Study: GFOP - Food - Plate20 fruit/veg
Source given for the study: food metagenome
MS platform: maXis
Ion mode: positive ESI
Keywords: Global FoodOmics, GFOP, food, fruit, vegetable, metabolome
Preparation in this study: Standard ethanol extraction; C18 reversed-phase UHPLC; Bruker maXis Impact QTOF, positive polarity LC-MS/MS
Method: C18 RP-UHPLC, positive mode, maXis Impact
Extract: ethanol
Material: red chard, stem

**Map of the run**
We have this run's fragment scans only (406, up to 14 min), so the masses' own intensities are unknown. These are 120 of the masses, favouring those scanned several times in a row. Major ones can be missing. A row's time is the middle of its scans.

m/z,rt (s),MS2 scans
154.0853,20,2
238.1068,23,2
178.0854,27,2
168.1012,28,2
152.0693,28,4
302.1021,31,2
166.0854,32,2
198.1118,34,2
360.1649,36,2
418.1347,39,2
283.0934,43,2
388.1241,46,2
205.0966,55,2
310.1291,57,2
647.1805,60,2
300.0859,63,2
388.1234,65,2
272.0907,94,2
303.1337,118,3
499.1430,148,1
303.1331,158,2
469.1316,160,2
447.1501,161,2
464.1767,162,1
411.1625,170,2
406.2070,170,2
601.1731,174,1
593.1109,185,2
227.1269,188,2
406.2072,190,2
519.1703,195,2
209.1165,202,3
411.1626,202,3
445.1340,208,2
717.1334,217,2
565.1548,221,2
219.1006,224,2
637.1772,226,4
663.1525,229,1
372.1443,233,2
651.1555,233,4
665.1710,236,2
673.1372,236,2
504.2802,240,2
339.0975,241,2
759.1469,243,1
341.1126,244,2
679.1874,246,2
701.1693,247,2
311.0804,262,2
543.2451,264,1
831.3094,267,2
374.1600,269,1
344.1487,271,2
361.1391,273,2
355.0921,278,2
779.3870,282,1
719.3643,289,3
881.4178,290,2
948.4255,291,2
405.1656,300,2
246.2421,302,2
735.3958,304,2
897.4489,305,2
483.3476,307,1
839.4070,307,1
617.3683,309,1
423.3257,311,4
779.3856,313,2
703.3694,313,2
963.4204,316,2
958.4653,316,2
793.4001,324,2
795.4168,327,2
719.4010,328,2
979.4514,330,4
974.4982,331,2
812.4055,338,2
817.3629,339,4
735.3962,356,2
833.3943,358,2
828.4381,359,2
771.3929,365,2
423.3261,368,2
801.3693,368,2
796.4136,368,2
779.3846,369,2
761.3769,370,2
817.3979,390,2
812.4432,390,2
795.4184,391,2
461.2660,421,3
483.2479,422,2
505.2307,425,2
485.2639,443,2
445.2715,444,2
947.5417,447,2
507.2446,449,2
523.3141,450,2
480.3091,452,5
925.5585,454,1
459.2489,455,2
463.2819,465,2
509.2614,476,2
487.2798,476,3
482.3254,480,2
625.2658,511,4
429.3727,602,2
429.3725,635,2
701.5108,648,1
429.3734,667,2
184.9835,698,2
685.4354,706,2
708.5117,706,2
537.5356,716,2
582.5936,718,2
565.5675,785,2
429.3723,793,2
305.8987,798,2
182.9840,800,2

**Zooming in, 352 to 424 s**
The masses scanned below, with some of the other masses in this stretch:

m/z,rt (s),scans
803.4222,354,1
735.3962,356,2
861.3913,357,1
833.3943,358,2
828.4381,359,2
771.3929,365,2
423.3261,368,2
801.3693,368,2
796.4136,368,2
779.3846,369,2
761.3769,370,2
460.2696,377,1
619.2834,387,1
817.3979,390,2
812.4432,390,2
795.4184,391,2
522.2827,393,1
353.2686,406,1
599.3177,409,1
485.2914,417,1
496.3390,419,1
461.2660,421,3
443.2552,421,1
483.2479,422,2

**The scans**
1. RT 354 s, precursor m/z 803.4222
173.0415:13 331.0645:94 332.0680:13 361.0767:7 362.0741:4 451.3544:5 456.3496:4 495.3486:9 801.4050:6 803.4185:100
Tentative composition C41H64NaO14+. Confidence 0.56.
Ranked candidates for C41H64O14 [M+Na]+:
Scoparianoside A, CC1(C)CC(O)C2(C(=O)O)CCC3(C)C(=CCC4C5(C)CCC(OC6OC(C(=O)O)C(O)C(OC7OCC(O)C(O)C7O)C6O)C(C)(C)C5CCC43C)C2C1 (0.10)
CC1(C)CCC2(C(=O)O)C(O)CC3(C)C(=CCC4C5(C)CCC(OC6OC(C(=O)O)C(OC7OCC(O)C(O)C7O)C(O)C6O)C(C)(C)C5CCC43C)C2C1 (0.04)
something else (0.86)
Fragment ions:
803.4185: C41H64NaO14+ (precursor)
495.3486: C25H51O9+
361.0767: C14H17O11+
331.0645: C13H15O10+
173.0415: C5H10NaO5+

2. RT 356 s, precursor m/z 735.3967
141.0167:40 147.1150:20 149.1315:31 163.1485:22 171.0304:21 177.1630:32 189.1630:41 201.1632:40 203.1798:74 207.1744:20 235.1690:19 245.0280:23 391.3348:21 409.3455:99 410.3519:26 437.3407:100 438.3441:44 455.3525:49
C39H59O13+; most likely C39H58O13 as [M+H]+. No structure assigned. Confidence 0.76. Class: Prenol lipids.
Fragment ions:
455.3525: C30H47O3+
409.3455: C29H45O+
391.3348: C29H43+
245.0280: C9H9O8+
235.1690: C15H23O2+
207.1744: C14H23O+
201.1632: C15H21+
189.1630: C14H21+
177.1630: C13H21+
149.1315: C11H17+
147.1150: C11H15+
141.0167: C6H5O4+

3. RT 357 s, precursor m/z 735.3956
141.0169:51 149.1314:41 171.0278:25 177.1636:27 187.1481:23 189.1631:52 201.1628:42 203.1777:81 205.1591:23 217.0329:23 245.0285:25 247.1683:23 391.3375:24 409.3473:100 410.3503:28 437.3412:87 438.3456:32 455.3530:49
C39H59O13+; most likely C39H58O13 as [M+H]+. No structure assigned. Confidence 0.77. Class: Prenol lipids.
Fragment ions:
391.3375: C22H47O5+
247.1683: C16H23O2+
245.0285: C9H9O8+
217.0329: C8H9O7+
203.1777: C15H23+
201.1628: C15H21+
189.1631: C14H21+
187.1481: C14H19+
177.1636: C13H21+
171.0278: C7H7O5+
149.1314: C11H17+
141.0169: C6H5O4+

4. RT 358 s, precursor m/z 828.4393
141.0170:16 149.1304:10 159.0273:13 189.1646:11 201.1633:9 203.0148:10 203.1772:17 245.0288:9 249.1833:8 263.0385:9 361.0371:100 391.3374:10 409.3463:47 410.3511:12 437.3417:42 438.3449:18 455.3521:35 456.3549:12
Composition C41H66NO16+; not identified further. Confidence 0.94. Class: Prenol lipids.
Fragment ions:
409.3463: C29H45O+
391.3374: C22H47O5+
361.0371: C13H13O12+
263.0385: C9H11O9+
249.1833: C16H25O2+
245.0288: C9H9O8+
203.1772: C15H23+
201.1633: C15H21+
159.0273: C6H7O5+
149.1304: C11H17+
141.0170: C6H5O4+

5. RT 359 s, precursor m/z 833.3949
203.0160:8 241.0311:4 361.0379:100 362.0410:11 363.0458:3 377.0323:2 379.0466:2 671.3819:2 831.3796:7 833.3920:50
C41H62NaO16+; most likely C41H62O16 as [M+Na]+. No structure assigned. Confidence 0.94. Class: Prenol lipids.
Ranked candidates for C41H62O16 [M+Na]+:
Betavulgaroside VII, CC1(C)CCC2(C(=O)O)CCC3(C)C(=CCC4C5(C)CCC(OC6OC(C(=O)O)C(O)C(OC(OCC(=O)O)C(O)C(=O)O)C6O)C(C)(CO)C5CCC43C)C2C1 (0.45)
something else (0.55)

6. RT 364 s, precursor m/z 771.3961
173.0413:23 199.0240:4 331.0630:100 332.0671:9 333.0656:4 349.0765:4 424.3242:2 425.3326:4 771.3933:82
C40H60NaO13+; most likely C40H60O13 as [M+Na]+. No structure assigned. Confidence 0.91.
Ranked candidates for C40H60O13 [M+Na]+:
C=C1CCC2(C(=O)O)CCC3(C)C(=CCC4C5(C)CCC(OC6OC(C(=O)O)C(O)C(OC7OCC(O)C(O)C7O)C6O)C(C)(C)C5CCC43C)C2C1 (0.10)
Pfaffoside A, CC12CCC3(C(=O)O)C(C1)C1=CCC4C5(C)CCC(OC6OC(C(=O)O)C(O)C(O)C6OC6OCC(O)C(O)C6O)C(C)(C)C5CCC4(C)C1(C)CC23 (0.08)
something else (0.82)
Fragment ions:
771.3933: C40H60NaO13+ (precursor)
425.3326: C27H46NaO2+
349.0765: C13H17O11+
173.0413: C5H10NaO5+

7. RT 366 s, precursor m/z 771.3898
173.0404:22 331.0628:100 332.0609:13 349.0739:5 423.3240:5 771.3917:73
C40H60NaO13+; most likely C40H60O13 as [M+Na]+. No structure assigned. Confidence 0.81.
Fragment ions:
771.3917: C40H60NaO13+ (precursor)
423.3240: C29H43O2+
173.0404: C5H10NaO5+

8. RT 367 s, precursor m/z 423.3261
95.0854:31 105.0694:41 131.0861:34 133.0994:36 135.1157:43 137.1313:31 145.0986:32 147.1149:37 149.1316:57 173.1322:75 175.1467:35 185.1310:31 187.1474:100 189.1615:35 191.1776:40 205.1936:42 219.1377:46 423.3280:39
Composition C29H43O2+; not identified further. Confidence 1.00.
Fragment ions:
219.1377: C14H19O2+
205.1936: C15H25+
191.1776: C14H23+
189.1615: C14H21+
187.1474: C14H19+
185.1310: C14H17+
175.1467: C13H19+
173.1322: C13H17+
149.1316: C11H17+
147.1149: C11H15+
137.1313: C10H17+
135.1157: C10H15+
133.0994: C10H13+
105.0694: C8H9+
95.0854: C7H11+

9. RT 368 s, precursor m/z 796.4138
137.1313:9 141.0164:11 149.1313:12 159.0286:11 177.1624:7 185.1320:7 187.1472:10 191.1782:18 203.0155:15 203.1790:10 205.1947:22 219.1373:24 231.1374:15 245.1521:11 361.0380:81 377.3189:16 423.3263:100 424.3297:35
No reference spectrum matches. No formula scored well. Small ions: 149.1313 C11H17+, 137.1313 C10H17+.

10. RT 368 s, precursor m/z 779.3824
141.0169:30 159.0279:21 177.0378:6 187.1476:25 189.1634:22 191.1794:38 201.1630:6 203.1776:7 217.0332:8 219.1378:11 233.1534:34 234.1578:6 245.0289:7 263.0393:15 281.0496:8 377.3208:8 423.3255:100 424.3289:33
Tentative composition C40H59O15+. Confidence 0.74.
Fragment ions:
281.0496: C9H13O10+
263.0393: C9H11O9+
245.0289: C9H9O8+
233.1534: C15H21O2+
219.1378: C14H19O2+
217.0332: C8H9O7+
203.1776: C15H23+
201.1630: C15H21+
191.1794: C14H23+
189.1634: C14H21+
187.1476: C14H19+
177.0378: C6H9O6+
159.0279: C6H7O5+
141.0169: C6H5O4+

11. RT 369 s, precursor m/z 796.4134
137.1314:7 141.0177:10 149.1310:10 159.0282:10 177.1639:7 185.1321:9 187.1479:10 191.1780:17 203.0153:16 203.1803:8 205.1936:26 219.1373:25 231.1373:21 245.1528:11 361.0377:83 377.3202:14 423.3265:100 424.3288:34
Tentative composition C40H62NO15+. This ion alone may not settle the call. Confidence 0.58.
Fragment ions:
423.3265: C22H47O7+
361.0377: C13H13O12+
245.1528: C16H21O2+
231.1373: C15H19O2+
219.1373: C14H19O2+
205.1936: C15H25+
191.1780: C14H23+
187.1479: C14H19+
185.1321: C14H17+
177.1639: C13H21+
159.0282: C6H7O5+
149.1310: C11H17+
141.0177: C6H5O4+
137.1314: C10H17+

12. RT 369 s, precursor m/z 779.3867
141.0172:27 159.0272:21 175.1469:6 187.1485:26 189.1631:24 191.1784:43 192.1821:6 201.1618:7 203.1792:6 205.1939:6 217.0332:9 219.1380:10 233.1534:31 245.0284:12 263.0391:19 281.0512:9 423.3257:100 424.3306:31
Tentative composition C40H59O15+. Confidence 0.74.
Fragment ions:
263.0391: C9H11O9+
245.0284: C9H9O8+
233.1534: C15H21O2+
219.1380: C14H19O2+
217.0332: C8H9O7+
205.1939: C15H25+
203.1792: C15H23+
201.1618: C15H21+
191.1784: C14H23+
189.1631: C14H21+
175.1469: C13H19+
159.0272: C6H7O5+
141.0172: C6H5O4+

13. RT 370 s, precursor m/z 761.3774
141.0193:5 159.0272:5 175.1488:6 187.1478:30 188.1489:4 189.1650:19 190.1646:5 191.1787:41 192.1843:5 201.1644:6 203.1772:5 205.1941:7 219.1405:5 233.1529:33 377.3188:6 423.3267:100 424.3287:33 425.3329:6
Tentative composition C40H57O14+. This ion alone may not settle the call. Confidence 0.54.
Fragment ions:
423.3267: C22H47O7+
377.3188: C28H41+
233.1529: C15H21O2+
205.1941: C15H25+
203.1772: C15H23+
191.1787: C14H23+
187.1478: C14H19+
159.0272: C6H7O5+

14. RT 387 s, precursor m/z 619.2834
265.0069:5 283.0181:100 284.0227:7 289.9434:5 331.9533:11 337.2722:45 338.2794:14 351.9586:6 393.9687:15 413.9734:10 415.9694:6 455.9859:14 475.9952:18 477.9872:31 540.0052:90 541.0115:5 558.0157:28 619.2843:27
Probably LPI 18:2, C27H49O12P, as [M+Na]+.

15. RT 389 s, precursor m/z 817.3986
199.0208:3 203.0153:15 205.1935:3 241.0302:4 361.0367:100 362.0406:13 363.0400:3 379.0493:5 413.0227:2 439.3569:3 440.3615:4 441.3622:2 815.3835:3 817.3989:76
Tentatively Betavulgaroside IV, CC1(C)CCC2(C(=O)O)CCC3(C)C(=CCC4C5(C)CCC(OC6OC(C(=O)O)C(O)C(OC(OCC(=O)O)C(O)C(=O)O)C6O)C(C)(C)C5CCC43C)C2C1 or a related isomer (C41H62O15, [M+Na]+). Confidence 0.55. Class: Prenol lipids.
Fragment ions:
817.3989: C41H62NaO15+ (precursor)
241.0302: C8H10NaO7+
203.0153: C5H8NaO7+

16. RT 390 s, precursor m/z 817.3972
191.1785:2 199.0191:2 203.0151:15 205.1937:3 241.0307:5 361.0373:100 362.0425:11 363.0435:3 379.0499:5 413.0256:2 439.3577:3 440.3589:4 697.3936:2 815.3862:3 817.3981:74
Tentatively Betavulgaroside IV, CC1(C)CCC2(C(=O)O)CCC3(C)C(=CCC4C5(C)CCC(OC6OC(C(=O)O)C(O)C(OC(OCC(=O)O)C(O)C(=O)O)C6O)C(C)(C)C5CCC43C)C2C1 or a related isomer (C41H62O15, [M+Na]+). Confidence 0.55. Class: Prenol lipids.
Fragment ions:
817.3981: C41H62NaO15+ (precursor)
203.0151: C5H8NaO7+

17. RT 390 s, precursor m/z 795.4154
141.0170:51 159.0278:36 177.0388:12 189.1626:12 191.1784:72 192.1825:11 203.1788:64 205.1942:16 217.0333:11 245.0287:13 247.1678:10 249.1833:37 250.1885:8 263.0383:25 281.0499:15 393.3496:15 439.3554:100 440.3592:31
Elutes with scan 15, and the two masses fit one molecule, C41H62O15, as [M+Na]+ there and [M+H]+ here. Tentatively Betavulgaroside IV, CC1(C)CCC2(C(=O)O)CCC3(C)C(=CCC4C5(C)CCC(OC6OC(C(=O)O)C(O)C(OC(OCC(=O)O)C(O)C(=O)O)C6O)C(C)(C)C5CCC43C)C2C1 or a related isomer (C41H62O15, [M+H]+). Confidence 0.52.
Ranked candidates for C41H62O15 [M+H]+:
Betavulgaroside IV, CC1(C)CCC2(C(=O)O)CCC3(C)C(=CCC4C5(C)CCC(OC6OC(C(=O)O)C(O)C(OC(OCC(=O)O)C(O)C(=O)O)C6O)C(C)(C)C5CCC43C)C2C1 (0.40)
something else (0.60)
Fragment ions:
439.3554: C30H47O2+
393.3496: C29H45+
281.0499: C9H13O10+
263.0383: C9H11O9+
249.1833: C16H25O2+
247.1678: C16H23O2+
245.0287: C9H9O8+
217.0333: C8H9O7+
205.1942: C15H25+
203.1788: C15H23+
191.1784: C14H23+
189.1626: C14H21+
177.0388: C6H9O6+
159.0278: C6H7O5+
141.0170: C6H5O4+

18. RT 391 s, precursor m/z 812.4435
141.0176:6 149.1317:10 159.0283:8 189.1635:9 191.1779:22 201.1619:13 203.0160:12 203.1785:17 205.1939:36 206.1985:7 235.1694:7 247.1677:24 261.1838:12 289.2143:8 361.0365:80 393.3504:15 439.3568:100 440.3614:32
Comes out with scan 15, and together they fit one molecule, C41H62O15, as [M+Na]+ there and [M+NH4]+ here. That would make the ion C41H66NO15+.
Ranked candidates for C41H62O15 [M+NH4]+:
Betavulgaroside IV, CC1(C)CCC2(C(=O)O)CCC3(C)C(=CCC4C5(C)CCC(OC6OC(C(=O)O)C(O)C(OC(OCC(=O)O)C(O)C(=O)O)C6O)C(C)(C)C5CCC43C)C2C1 (0.48)
CC1C(OC2OC(C(=O)O)C(O)C(O)C2OC2OC(C(=O)O)C(O)C(O)C2O)CCC2(C)C1CCC1(C)C2CC=C2C3CC(C)(C(=O)O)CCC3(C)CCC21C (0.09)
something else (0.43)
Fragment ions:
439.3568: C30H47O2+
393.3504: C29H45+
361.0365: C13H13O12+
289.2143: C19H29O2+
261.1838: C17H25O2+
247.1677: C16H23O2+
235.1694: C15H23O2+
205.1939: C15H25+
203.1785: C15H23+
203.0160: C7H7O7+
201.1619: C15H21+
191.1779: C14H23+
189.1635: C14H21+
159.0283: C6H7O5+
149.1317: C11H17+
141.0176: C6H5O4+

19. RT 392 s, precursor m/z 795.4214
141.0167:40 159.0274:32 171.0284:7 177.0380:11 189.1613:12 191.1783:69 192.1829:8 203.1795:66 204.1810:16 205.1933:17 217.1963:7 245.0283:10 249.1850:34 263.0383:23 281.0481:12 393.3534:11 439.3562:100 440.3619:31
Appears at about the same time as scan 15, and the two masses fit one molecule, C41H62O15, as [M+Na]+ there and [M+H]+ here. Tentatively Betavulgaroside IV, CC1(C)CCC2(C(=O)O)CCC3(C)C(=CCC4C5(C)CCC(OC6OC(C(=O)O)C(O)C(OC(OCC(=O)O)C(O)C(=O)O)C6O)C(C)(C)C5CCC43C)C2C1 or a related isomer (C41H62O15, [M+H]+). Confidence 0.52.
Ranked candidates for C41H62O15 [M+H]+:
Betavulgaroside IV, CC1(C)CCC2(C(=O)O)CCC3(C)C(=CCC4C5(C)CCC(OC6OC(C(=O)O)C(O)C(OC(OCC(=O)O)C(O)C(=O)O)C6O)C(C)(C)C5CCC43C)C2C1 (0.40)
something else (0.60)
Fragment ions:
439.3562: C30H47O2+
281.0481: C9H13O10+
263.0383: C9H11O9+
249.1850: C16H25O2+
245.0283: C9H9O8+
205.1933: C15H25+
203.1795: C15H23+
191.1783: C14H23+
189.1613: C14H21+
177.0380: C6H9O6+
171.0284: C7H7O5+
159.0274: C6H7O5+
141.0167: C6H5O4+

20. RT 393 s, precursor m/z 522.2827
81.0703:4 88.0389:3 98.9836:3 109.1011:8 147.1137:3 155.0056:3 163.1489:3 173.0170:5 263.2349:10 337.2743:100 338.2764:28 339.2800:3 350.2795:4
Probably LPS 18:2, C24H44NO9P, as [M+H]+. Confidence 0.70.
Fragment ions:
263.2349: C18H31O+
109.1011: C8H13+

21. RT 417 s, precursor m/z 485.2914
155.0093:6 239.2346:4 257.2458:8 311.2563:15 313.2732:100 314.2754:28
Probably LPG 16:0, C22H45O9P, as [M+H]+. Confidence 0.88.
Fragment ions:
313.2732: C19H37O3+
311.2563: C19H35O3+
257.2458: C16H33O2+
239.2346: C16H31O+
155.0093: C3H8O5P+

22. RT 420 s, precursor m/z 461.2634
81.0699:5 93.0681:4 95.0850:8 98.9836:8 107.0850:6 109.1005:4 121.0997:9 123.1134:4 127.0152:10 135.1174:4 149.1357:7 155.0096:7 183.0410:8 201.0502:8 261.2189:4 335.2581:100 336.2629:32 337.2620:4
C23H42O7P+; most likely C23H41O7P as [M+H]+. No structure assigned. Confidence 1.00. Class: Glycerophospholipids.
Ranked candidates for C23H41O7P [M+H]+:
CCC=CCC=CCC=CCCCCCCCC(=O)OCC(O)COP(=O)(O)OCC (0.44)
CCC=CCC=CCC=CCCCCCCCC(=O)OC(CO)COP(=O)(O)OCC (in silico) (0.04)
something else (0.52)
Fragment ions:
335.2581: C21H35O3+
201.0502: C5H14O6P+
183.0410: C5H12O5P+
155.0096: C3H8O5P+
127.0152: C2H8O4P+
121.0997: C9H13+
107.0850: C8H11+
98.9836: H4O4P+
95.0850: C7H11+
93.0681: C7H9+
81.0699: C6H9+

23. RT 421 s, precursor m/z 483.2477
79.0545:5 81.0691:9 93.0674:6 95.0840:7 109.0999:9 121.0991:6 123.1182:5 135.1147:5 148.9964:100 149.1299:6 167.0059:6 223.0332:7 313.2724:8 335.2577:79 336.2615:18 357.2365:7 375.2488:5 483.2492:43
Comes out with scan 22, and the two masses fit one molecule, C23H41O7P, as [M+H]+ there and [M+Na]+ here. The ion is then C23H41NaO7P+.
Ranked candidates for C23H41O7P [M+Na]+:
CCC=CCC=CCC=CCCCCCCCC(=O)OCC(O)COP(=O)(O)OCC (0.43)
CCC=CCC=CCC=CCCCCCCCC(=O)OC(CO)COP(=O)(O)OCC (in silico) (0.03)
something else (0.54)
Fragment ions:
483.2492: C23H41NaO7P+ (precursor)
335.2577: C21H35O3+
313.2724: C19H37O3+
167.0059: C2H9NaO5P+
148.9964: C2H7NaO4P+
109.0999: C8H13+
95.0840: C7H11+
81.0691: C6H9+
79.0545: C6H7+

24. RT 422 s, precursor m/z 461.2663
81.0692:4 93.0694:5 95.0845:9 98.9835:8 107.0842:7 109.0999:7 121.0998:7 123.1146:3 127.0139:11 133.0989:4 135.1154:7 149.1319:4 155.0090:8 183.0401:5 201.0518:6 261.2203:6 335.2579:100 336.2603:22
C23H42O7P+; most likely C23H41O7P as [M+H]+. No structure assigned. Confidence 1.00. Class: Glycerophospholipids.
Ranked candidates for C23H41O7P [M+H]+:
CCC=CCC=CCC=CCCCCCCCC(=O)OCC(O)COP(=O)(O)OCC (0.44)
CCC=CCC=CCC=CCCCCCCCC(=O)OC(CO)COP(=O)(O)OCC (in silico) (0.04)
something else (0.52)
Fragment ions:
335.2579: C21H35O3+
261.2203: C18H29O+
183.0401: C5H12O5P+
155.0090: C3H8O5P+
149.1319: C11H17+
135.1154: C10H15+
133.0989: C10H13+
127.0139: C2H8O4P+
121.0998: C9H13+
109.0999: C8H13+
107.0842: C8H11+
98.9835: H4O4P+
95.0845: C7H11+
93.0694: C7H9+
81.0692: C6H9+

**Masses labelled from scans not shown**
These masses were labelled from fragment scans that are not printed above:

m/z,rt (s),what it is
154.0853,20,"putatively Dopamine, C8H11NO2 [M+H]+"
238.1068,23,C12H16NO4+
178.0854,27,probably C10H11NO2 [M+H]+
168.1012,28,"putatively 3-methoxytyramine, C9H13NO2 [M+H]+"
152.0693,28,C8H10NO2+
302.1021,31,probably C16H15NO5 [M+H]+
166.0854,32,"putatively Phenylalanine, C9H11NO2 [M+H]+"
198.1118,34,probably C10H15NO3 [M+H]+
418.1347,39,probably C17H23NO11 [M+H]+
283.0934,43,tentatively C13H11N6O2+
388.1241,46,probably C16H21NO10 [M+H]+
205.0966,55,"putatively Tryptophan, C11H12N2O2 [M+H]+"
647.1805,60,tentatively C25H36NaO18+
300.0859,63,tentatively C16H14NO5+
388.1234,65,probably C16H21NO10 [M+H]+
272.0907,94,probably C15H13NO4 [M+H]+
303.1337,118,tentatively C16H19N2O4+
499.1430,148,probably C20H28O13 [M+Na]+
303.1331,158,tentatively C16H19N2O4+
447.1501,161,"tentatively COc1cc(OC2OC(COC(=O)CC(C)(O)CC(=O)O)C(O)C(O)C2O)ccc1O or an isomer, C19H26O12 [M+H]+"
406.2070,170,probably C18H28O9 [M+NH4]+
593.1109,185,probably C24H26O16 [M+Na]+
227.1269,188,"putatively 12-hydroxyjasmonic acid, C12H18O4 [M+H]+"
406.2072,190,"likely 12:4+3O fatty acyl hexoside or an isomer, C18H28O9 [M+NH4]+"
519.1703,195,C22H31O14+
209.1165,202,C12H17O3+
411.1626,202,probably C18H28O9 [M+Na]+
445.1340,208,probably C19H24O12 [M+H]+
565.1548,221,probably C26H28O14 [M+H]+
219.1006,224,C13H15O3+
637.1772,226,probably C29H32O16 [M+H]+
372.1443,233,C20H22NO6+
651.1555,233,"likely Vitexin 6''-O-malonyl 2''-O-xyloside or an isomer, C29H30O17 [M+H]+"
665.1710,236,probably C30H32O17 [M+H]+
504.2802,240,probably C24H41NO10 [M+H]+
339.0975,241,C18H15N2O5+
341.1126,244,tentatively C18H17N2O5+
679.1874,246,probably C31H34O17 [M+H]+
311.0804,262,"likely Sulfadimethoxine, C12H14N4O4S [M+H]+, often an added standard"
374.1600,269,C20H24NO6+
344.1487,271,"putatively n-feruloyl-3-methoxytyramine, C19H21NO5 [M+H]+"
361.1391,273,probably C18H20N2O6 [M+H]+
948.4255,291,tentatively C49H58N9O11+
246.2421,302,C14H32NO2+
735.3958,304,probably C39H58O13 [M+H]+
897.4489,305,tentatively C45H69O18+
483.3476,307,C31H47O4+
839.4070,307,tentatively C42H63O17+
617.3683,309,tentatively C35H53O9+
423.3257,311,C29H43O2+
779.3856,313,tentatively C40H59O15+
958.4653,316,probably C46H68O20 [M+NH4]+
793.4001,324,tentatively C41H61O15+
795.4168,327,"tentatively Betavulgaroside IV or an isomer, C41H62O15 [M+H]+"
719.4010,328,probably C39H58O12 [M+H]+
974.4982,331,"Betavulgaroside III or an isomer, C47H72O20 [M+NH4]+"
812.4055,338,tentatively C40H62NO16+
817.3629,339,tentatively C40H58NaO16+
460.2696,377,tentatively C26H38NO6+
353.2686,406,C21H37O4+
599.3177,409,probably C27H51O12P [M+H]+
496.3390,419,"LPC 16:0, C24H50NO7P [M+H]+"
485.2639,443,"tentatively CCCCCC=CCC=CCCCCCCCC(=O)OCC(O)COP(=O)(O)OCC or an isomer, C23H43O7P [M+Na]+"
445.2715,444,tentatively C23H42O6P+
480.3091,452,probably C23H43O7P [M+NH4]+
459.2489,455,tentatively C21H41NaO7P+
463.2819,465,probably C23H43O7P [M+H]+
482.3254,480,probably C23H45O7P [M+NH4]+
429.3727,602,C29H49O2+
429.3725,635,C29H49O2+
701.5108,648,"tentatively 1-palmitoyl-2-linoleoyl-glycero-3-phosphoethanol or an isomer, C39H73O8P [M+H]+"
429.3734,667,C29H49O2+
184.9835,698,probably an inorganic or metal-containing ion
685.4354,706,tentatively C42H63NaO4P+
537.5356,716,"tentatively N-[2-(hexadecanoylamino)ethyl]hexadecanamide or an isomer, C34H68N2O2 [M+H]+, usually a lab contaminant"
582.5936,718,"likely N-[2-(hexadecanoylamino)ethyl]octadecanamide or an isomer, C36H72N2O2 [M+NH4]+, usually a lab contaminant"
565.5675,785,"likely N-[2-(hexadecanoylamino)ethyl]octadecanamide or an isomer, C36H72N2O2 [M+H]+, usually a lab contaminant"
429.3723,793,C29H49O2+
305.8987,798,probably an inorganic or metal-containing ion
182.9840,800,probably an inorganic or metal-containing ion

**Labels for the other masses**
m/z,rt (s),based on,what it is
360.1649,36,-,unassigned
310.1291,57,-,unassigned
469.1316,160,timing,probably [M+Na]+ of the molecule that gives 447.1501 (C19H26O12)
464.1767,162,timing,probably [M+NH4]+ of the molecule that gives 447.1501 (C19H26O12)
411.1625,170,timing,probably [M+Na]+ of the molecule that gives 406.2070 (C18H28O9)
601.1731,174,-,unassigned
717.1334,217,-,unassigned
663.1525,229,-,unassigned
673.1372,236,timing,probably [M+Na]+ of the molecule that gives 651.1555 (likely Vitexin 6''-O-malonyl 2''-O-xyloside or an isomer)
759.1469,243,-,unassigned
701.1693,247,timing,probably [M+Na]+ of the molecule that gives 679.1874 (C31H34O17)
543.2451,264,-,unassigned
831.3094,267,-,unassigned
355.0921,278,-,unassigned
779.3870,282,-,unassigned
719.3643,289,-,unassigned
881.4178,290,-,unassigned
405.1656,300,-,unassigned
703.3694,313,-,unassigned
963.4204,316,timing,probably [M+Na]+ of the molecule that gives 958.4653 (C46H68O20)
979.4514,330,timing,probably [M+Na]+ of the molecule that gives 974.4982 (Betavulgaroside III or an isomer)
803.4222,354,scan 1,tentatively C41H64NaO14+
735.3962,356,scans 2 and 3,probably C39H58O13 [M+H]+
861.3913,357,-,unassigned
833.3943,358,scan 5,probably C41H62O16 [M+Na]+
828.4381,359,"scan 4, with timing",probably [M+NH4]+ of the molecule that gives 833.3943 (C41H62O16)
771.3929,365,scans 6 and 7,probably C40H60O13 [M+Na]+
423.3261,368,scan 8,C29H43O2+
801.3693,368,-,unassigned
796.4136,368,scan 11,tentatively C40H62NO15+
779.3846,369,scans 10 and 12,tentatively C40H59O15+
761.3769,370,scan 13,tentatively C40H57O14+
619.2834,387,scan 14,"likely LPI 18:2, C27H49O12P [M+Na]+"
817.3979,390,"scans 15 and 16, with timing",probably [M+Na]+ of the molecule that gives 795.4184 (tentatively Betavulgaroside IV or an isomer)
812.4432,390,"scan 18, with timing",probably [M+NH4]+ of the molecule that gives 795.4184 (tentatively Betavulgaroside IV or an isomer)
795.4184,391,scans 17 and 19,"tentatively Betavulgaroside IV or an isomer, C41H62O15 [M+H]+"
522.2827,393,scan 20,"likely LPS 18:2, C24H44NO9P [M+H]+"
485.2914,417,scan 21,"likely LPG 16:0, C22H45O9P [M+H]+"
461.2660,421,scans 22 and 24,probably C23H41O7P [M+H]+
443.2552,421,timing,probably [M+H-H2O]+ of the molecule that gives 461.2660 (C23H41O7P)
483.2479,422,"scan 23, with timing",probably [M+Na]+ of the molecule that gives 461.2660 (C23H41O7P)
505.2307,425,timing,probably [M+2Na-H]+ of the molecule that gives 461.2660 (C23H41O7P)
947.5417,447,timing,probably [2M+Na]+ of the molecule that gives 485.2639 (tentatively CCCCCC=CCC=CCCCCCCCC(=O)OCC(O)COP(=O)(O)OCC or an isomer)
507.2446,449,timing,probably [M+2Na-H]+ of the molecule that gives 480.3091 (C23H43O7P)
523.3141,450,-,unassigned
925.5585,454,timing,probably [2M+H]+ of the molecule that gives 480.3091 (C23H43O7P)
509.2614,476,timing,probably [M+2Na-H]+ of the molecule that gives 482.3254 (C23H45O7P)
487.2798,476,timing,probably [M+Na]+ of the molecule that gives 482.3254 (C23H45O7P)
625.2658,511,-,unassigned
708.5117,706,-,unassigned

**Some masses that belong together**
- At 161 s, 3 masses probably come from one molecule, tentatively COc1cc(OC2OC(COC(=O)CC(C)(O)CC(=O)O)C(O)C(O)C2O)ccc1O or an isomer (C19H26O12): 447.1501 [M+H]+, 469.1316 [M+Na]+ and 464.1767 [M+NH4]+.
- At 170 s, 2 masses probably come from one molecule, C18H28O9: 406.2070 [M+NH4]+ and 411.1625 [M+Na]+.
- At 233 s, 2 masses probably come from one molecule, likely Vitexin 6''-O-malonyl 2''-O-xyloside or an isomer (C29H30O17): 651.1555 [M+H]+ and 673.1372 [M+Na]+.
- At 246 s, 2 masses probably come from one molecule, C31H34O17: 679.1874 [M+H]+ and 701.1693 [M+Na]+.
- At 316 s, 2 masses probably come from one molecule, C46H68O20: 958.4653 [M+NH4]+ and 963.4204 [M+Na]+.
- At 331 s, 2 masses probably come from one molecule, Betavulgaroside III or an isomer (C47H72O20): 974.4982 [M+NH4]+ and 979.4514 [M+Na]+.
- At 358 s, 2 masses probably come from one molecule, C41H62O16: 833.3943 [M+Na]+ and 828.4381 [M+NH4]+.
- At 391 s, 3 masses probably come from one molecule, tentatively Betavulgaroside IV or an isomer (C41H62O15): 795.4184 [M+H]+, 817.3979 [M+Na]+ and 812.4432 [M+NH4]+.
- At 421 s, 4 masses probably come from one molecule, C23H41O7P: 461.2660 [M+H]+, 483.2479 [M+Na]+, 443.2552 [M+H-H2O]+ and 505.2307 [M+2Na-H]+.
- At 443 s, 2 masses probably come from one molecule, tentatively CCCCCC=CCC=CCCCCCCCC(=O)OCC(O)COP(=O)(O)OCC or an isomer (C23H43O7P): 485.2639 [M+Na]+ and 947.5417 [2M+Na]+.
- At 452 s, 3 masses probably come from one molecule, C23H43O7P: 480.3091 [M+NH4]+, 507.2446 [M+2Na-H]+ and 925.5585 [2M+H]+.
- At 480 s, 3 masses probably come from one molecule, C23H45O7P: 482.3254 [M+NH4]+, 487.2798 [M+Na]+ and 509.2614 [M+2Na-H]+.